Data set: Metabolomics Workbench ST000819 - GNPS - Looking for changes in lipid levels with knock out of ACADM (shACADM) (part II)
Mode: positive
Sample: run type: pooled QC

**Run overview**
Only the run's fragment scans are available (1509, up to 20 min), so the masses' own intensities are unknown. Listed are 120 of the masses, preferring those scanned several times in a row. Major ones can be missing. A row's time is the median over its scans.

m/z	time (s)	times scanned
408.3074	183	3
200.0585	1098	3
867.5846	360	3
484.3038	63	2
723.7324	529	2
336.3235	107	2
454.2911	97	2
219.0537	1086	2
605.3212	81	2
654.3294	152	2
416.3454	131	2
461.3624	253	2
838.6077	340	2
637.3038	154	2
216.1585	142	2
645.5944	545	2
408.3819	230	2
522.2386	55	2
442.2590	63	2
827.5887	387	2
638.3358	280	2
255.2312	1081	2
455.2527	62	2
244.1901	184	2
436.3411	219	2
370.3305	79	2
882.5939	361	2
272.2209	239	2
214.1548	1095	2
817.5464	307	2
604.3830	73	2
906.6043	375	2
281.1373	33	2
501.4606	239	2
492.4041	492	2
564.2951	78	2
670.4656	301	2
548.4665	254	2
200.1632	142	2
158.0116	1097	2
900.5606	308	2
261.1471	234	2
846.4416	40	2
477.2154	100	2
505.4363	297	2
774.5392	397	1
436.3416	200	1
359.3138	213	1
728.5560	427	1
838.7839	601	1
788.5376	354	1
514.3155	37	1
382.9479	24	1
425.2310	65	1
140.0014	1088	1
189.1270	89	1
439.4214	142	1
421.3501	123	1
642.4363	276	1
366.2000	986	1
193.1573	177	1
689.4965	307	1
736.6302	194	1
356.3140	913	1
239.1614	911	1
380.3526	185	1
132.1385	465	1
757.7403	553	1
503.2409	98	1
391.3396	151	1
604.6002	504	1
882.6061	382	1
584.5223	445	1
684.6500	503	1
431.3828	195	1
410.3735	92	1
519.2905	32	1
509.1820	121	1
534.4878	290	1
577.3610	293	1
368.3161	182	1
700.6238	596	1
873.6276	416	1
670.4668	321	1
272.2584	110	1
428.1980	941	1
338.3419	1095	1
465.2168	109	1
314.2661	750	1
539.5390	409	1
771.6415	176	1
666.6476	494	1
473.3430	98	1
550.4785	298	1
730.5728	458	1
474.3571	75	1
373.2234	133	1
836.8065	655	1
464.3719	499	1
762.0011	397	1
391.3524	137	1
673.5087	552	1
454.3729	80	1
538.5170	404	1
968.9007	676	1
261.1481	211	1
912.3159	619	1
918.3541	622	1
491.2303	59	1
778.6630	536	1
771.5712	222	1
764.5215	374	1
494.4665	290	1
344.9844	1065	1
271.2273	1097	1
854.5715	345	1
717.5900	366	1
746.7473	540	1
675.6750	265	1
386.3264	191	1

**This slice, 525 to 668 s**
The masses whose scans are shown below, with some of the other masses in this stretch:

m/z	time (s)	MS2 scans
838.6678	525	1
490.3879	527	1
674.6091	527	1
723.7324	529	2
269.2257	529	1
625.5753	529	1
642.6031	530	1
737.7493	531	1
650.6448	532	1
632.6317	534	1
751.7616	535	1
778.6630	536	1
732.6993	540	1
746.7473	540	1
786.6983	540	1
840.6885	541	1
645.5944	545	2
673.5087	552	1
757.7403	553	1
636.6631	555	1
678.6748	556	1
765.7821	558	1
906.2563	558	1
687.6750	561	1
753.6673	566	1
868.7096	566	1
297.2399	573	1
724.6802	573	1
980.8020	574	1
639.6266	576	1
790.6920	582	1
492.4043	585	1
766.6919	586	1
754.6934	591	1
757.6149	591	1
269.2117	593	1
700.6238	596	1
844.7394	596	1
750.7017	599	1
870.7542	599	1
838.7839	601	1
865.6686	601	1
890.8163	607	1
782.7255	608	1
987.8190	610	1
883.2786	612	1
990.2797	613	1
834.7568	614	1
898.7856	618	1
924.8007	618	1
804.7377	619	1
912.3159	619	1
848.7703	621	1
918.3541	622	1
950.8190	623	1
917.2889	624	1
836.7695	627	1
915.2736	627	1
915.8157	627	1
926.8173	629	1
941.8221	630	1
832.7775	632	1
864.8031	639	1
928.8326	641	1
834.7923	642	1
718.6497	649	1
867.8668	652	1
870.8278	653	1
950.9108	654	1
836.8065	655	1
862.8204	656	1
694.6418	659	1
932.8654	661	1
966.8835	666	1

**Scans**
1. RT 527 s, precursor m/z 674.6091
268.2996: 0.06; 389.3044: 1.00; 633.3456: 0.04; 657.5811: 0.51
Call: Ion C43H80NO4+, likely [M+NH4]+ of C43H76O4; structure open. Likely class: Glycerolipids.
Fragment ions:
268.2996 C18H38N+
389.3044 C25H41O3+
657.5811 C43H77O4+ loss of NH3

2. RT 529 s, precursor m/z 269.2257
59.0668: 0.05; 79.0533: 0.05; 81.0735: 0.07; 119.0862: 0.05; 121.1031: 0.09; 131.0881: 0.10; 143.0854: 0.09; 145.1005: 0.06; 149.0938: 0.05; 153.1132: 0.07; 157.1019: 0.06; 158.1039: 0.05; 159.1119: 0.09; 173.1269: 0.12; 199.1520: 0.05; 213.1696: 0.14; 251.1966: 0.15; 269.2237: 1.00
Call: Best ion formula, uncertain: C20H29+.

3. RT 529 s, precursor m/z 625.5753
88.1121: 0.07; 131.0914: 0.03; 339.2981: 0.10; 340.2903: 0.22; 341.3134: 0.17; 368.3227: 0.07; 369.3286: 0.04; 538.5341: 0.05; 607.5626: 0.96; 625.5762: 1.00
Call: Best ion formula, uncertain: C39H77O5+.
Fragment ions:
607.5626 C39H75O4+ loss of H2O
625.5762 C39H77O5+ (precursor)

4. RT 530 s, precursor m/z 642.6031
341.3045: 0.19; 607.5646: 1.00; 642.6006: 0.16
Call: Best ion formula, uncertain: C39H80NO5+.
Fragment ions:
341.3045 C21H41O3+
607.5646 C39H75O4+ loss of H2O + NH3
642.6006 C39H80NO5+ (precursor)

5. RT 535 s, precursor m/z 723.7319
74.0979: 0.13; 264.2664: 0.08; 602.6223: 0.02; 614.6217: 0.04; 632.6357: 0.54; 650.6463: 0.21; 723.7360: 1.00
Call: Ranked ion formulas (unconfirmed): C46H95N2O3+ 0.17.

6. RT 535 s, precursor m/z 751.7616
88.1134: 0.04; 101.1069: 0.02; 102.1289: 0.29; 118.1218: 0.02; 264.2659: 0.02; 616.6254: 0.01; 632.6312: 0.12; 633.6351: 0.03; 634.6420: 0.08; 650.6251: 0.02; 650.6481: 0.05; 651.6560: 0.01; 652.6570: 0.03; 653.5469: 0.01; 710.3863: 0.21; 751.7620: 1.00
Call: By mass alone: 118.1218 C6H16NO+, 102.1289 C6H16N+, 101.1069 C5H13N2+.

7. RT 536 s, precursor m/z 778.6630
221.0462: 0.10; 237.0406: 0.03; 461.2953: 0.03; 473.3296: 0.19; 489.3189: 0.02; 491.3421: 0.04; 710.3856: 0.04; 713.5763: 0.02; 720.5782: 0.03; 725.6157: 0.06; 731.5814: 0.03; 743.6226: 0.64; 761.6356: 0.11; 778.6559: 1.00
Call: Neutral losses: NH3 to 761.6356, H2O + NH3 to 743.6226.

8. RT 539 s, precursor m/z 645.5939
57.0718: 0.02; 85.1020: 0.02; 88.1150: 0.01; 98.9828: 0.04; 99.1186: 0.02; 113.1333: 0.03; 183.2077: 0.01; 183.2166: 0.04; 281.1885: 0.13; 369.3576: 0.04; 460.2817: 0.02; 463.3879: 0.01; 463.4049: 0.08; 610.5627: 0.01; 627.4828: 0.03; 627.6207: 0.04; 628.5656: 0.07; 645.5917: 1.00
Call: The ion is C39H82O4P+. A better scan would help confirm this.

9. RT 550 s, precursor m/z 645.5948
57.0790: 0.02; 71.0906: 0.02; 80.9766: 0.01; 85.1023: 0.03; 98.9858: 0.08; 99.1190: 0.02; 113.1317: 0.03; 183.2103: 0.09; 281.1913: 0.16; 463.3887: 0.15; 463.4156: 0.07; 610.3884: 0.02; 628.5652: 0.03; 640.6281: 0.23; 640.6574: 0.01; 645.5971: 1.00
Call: The ion is C39H82O4P+. A better scan would help confirm this.

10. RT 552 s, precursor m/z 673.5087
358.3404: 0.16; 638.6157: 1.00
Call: Likely inorganic or metal-containing ion. A better scan would help confirm this.

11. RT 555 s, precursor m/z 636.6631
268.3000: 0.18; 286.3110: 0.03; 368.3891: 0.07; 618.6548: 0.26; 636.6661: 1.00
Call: Tentatively N-[(2S,3R)-3-hydroxyoctadecan-2-yl]tetracosanamide, CCCCCCCCCCCCCCCCCCCCCCCC(=O)NC(C)C(O)CCCCCCCCCCCCCCC or a related isomer (C42H85NO2, [M+H]+).
Fragment ions:
268.3000 C18H38N+
286.3110 C18H40NO+
368.3891 C24H50NO+
618.6548 C42H84NO+ loss of H2O
636.6661 C42H86NO2+ (precursor)

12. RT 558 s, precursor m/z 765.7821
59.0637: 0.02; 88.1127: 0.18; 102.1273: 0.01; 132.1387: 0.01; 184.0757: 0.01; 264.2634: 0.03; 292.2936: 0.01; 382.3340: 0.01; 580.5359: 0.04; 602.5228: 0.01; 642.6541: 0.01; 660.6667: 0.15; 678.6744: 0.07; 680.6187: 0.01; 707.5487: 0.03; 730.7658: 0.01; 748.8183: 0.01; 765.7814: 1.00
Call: By mass alone: 102.1273 C6H16N+, 88.1127 C5H14N+.

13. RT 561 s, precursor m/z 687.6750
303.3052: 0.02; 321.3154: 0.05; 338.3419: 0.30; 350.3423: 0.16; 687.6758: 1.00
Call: Best ion formula, uncertain: C45H87N2O2+.
Fragment ions:
303.3052 C22H39+
321.3154 C22H41O+
338.3419 C22H44NO+
350.3423 C23H44NO+
687.6758 C45H87N2O2+ (precursor)

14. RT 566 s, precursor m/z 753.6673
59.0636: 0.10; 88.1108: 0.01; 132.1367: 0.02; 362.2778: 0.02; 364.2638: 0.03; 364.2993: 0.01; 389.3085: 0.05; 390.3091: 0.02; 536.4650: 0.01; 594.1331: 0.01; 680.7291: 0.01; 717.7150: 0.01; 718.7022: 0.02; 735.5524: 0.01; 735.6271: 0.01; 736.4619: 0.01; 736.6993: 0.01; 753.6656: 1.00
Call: Best ion formula, uncertain: C45H89N2O6+. This ion alone may not settle the call.

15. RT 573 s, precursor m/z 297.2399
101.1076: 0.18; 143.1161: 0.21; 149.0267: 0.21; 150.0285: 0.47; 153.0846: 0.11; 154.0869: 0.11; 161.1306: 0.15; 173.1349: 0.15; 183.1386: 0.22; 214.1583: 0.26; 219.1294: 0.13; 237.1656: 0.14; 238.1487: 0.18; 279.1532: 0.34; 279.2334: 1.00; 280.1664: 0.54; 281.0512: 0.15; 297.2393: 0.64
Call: Best ion formula, uncertain: C18H33O3+. This spectrum alone may not be enough to confirm it.

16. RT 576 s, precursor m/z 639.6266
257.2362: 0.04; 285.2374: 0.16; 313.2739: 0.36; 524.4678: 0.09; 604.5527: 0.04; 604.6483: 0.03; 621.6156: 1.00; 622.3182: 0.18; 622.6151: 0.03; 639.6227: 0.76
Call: Best ion formula, uncertain: C41H83O4+. This ion alone may not settle the call.
Fragment ions:
313.2739 C19H37O3+
621.6156 C41H81O3+ loss of H2O
639.6227 C41H83O4+ (precursor)

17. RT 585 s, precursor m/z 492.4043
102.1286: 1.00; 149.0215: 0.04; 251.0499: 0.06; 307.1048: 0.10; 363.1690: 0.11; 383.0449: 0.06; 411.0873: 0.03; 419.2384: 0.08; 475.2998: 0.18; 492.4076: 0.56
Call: By mass alone: 102.1286 C6H16N+. Ranked ion formulas (unconfirmed): C30H54NO4+ 0.22.

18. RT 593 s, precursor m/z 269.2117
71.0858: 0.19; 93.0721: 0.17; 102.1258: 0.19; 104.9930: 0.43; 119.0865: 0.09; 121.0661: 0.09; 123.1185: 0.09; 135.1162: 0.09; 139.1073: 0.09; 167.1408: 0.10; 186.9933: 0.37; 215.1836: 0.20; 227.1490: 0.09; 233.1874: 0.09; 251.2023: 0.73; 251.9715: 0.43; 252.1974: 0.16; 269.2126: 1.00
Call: Best ion formula, uncertain: C16H29O3+.

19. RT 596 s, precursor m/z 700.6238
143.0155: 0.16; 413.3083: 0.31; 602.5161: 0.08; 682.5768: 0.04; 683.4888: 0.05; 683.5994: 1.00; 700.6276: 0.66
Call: Tentatively octadecyl 3-(3-octadecoxy-3-oxopropyl)sulfanylpropanoate, CCCCCCCCCCCCCCCCCCOC(=O)CCSCCC(=O)OCCCCCCCCCCCCCCCCCC or a related isomer (C42H82O4S, [M+NH4]+).
Fragment ions:
143.0155 C6H7O2S+
602.5161 C35H72NO4S+ loss of C7H14
683.5994 C42H83O4S+ loss of NH3
700.6276 C42H86NO4S+ (precursor)

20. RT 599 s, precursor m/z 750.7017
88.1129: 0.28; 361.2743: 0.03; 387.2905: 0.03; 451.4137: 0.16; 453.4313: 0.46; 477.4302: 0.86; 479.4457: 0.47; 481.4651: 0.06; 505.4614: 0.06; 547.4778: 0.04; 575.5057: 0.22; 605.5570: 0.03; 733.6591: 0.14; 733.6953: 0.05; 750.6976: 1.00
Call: By mass alone: 88.1129 C5H14N+. Ranked ion formulas (unconfirmed): C47H92NO5+ 0.19.

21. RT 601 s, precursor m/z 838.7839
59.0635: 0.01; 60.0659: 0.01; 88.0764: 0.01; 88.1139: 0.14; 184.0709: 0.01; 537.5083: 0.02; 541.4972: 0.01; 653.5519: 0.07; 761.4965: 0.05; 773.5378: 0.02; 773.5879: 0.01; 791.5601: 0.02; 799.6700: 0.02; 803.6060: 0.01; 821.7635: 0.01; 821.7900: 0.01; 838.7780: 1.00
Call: The ion is C52H104NO6+. A better scan would help confirm this.

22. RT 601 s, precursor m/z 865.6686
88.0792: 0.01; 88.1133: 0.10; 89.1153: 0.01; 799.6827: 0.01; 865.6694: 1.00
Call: Best ion formula, uncertain: C53H94KO6+. This ion alone may not settle the call.

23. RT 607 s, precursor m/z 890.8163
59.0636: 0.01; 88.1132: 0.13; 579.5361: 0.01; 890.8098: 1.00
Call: Best ion formula, uncertain: C56H108NO6+.
Fragment ions:
579.5361 C37H71O4+
890.8098 C56H108NO6+ (precursor)

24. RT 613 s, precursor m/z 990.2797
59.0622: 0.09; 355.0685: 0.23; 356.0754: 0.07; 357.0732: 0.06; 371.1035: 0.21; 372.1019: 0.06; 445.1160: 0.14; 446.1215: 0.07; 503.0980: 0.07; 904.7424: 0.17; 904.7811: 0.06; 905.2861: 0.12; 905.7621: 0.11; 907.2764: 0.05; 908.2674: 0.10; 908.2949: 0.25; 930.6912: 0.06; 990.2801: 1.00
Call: Likely siloxane background ion. A better scan would help confirm this.

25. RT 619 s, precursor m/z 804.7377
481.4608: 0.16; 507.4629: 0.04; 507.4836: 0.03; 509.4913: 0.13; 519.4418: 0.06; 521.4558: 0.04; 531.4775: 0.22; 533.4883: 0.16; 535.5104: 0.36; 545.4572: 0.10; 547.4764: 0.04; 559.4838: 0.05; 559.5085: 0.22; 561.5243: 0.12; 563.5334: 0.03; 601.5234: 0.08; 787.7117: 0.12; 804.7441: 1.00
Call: Best ion formula, uncertain: C51H98NO5+. A better scan would help confirm this.
Fragment ions:
481.4608 C31H61O3+
509.4913 C33H65O3+
519.4418 C33H59O4+
521.4558 C33H61O4+
531.4775 C35H63O3+
533.4883 C35H65O3+
535.5104 C35H67O3+
559.5085 C37H67O3+
561.5243 C37H69O3+
787.7117 C51H95O5+ loss of NH3
804.7441 C51H98NO5+ (precursor)

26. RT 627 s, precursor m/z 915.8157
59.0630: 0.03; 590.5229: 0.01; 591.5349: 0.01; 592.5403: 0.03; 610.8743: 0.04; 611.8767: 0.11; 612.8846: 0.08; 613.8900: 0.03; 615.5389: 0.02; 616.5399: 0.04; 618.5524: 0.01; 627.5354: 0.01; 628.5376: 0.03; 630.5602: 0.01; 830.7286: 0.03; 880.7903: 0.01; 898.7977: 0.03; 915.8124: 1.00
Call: Best ion formula, uncertain: C57H107N2O6+. This ion alone may not settle the call.

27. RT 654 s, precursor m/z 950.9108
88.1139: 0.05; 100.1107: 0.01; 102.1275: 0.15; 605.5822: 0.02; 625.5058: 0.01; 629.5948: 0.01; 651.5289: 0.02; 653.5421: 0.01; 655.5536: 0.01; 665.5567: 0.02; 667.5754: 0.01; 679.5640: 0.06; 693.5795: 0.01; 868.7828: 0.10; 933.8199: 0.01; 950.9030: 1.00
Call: By mass alone: 102.1275 C6H16N+, 100.1107 C6H14N+.

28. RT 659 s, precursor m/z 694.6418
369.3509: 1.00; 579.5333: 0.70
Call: Best ion formula, uncertain: C47H84NO2+. Likely class: Steroids and steroid derivatives.
Fragment ions:
369.3509 C27H45+

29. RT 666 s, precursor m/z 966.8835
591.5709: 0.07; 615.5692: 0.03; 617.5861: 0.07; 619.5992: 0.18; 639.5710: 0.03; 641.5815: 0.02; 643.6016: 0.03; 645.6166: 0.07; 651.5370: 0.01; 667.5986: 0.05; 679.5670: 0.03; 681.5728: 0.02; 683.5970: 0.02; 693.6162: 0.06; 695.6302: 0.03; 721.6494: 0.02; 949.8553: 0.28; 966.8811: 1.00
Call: Best ion formula, uncertain: C63H116NO5+. This ion alone may not settle the call.
Fragment ions:
591.5709 C39H75O3+
615.5692 C41H75O3+
617.5861 C41H77O3+
619.5992 C41H79O3+
639.5710 C43H75O3+
641.5815 C43H77O3+
643.6016 C43H79O3+
645.6166 C43H81O3+
667.5986 C45H79O3+
683.5970 C45H79O4+
693.6162 C47H81O3+
695.6302 C47H83O3+
721.6494 C49H85O3+
949.8553 C63H113O5+ loss of NH3
966.8811 C63H116NO5+ (precursor)

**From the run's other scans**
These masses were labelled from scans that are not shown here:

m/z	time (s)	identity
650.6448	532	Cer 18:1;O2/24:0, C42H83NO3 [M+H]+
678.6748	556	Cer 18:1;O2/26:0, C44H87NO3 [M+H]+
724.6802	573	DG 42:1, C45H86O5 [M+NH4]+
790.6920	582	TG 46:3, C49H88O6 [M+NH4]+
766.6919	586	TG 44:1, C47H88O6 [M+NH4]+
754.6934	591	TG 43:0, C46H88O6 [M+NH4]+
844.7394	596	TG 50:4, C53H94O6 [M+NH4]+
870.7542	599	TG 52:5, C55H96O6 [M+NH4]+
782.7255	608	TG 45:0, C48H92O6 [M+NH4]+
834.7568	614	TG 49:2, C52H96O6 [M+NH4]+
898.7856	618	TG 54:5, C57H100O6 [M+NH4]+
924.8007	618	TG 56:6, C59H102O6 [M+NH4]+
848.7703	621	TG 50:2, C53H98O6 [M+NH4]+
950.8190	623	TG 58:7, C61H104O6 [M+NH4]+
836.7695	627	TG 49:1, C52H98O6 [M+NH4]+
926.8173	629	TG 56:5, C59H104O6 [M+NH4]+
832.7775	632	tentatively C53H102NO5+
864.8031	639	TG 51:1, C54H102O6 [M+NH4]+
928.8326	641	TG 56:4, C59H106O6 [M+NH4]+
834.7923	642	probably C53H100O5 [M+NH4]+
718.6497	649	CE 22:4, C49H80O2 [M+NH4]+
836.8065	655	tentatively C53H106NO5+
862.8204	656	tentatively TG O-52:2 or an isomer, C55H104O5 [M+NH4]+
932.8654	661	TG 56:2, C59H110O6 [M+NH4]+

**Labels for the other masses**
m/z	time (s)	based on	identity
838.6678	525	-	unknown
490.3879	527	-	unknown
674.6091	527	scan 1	probably C43H76O4 [M+NH4]+
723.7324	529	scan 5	unknown
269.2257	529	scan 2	tentatively C20H29+
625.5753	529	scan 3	tentatively C39H77O5+
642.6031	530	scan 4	tentatively C39H80NO5+
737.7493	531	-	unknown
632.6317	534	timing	probably [M+H-H2O]+ of the molecule that gives 650.6448 (Cer 18:1;O2/24:0)
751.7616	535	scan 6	unknown
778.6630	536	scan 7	unknown
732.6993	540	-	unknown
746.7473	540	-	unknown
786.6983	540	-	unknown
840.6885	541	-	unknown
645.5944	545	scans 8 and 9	probably C39H82O4P+
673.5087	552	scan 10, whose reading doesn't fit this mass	unknown
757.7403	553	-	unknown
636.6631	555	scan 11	tentatively N-[(2S,3R)-3-hydroxyoctadecan-2-yl]tetracosanamide or an isomer, C42H85NO2 [M+H]+
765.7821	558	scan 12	unknown
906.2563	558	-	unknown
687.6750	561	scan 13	tentatively C45H87N2O2+
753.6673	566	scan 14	tentatively C45H89N2O6+
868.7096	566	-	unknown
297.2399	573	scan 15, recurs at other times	tentatively C18H33O3+ (perhaps background, or a peak's tail)
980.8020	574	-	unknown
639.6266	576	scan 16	tentatively C41H83O4+
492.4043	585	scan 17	unknown
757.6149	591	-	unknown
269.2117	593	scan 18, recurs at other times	tentatively C16H29O3+ (perhaps background, or a peak's tail)
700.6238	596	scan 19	tentatively octadecyl 3-(3-octadecoxy-3-oxopropyl)sulfanylpropanoate or an isomer, C42H82O4S [M+NH4]+, usually a lab contaminant
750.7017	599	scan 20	unknown
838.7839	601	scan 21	probably C52H104NO6+
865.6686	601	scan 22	tentatively C53H94KO6+
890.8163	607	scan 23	tentatively C56H108NO6+
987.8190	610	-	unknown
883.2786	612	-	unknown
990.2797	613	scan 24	probably a siloxane background ion
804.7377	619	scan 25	tentatively C51H98NO5+
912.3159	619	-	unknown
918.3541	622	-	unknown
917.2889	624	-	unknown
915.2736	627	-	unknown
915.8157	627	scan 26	tentatively C57H107N2O6+
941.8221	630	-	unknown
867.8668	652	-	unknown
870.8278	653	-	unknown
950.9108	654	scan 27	unknown
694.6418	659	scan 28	tentatively C47H84NO2+
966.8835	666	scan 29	tentatively C63H116NO5+

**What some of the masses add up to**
- At 532 s, 2 masses probably come from one molecule, Cer 18:1;O2/24:0 (C42H83NO3): 650.6448 [M+H]+ and 632.6317 [M+H-H2O]+.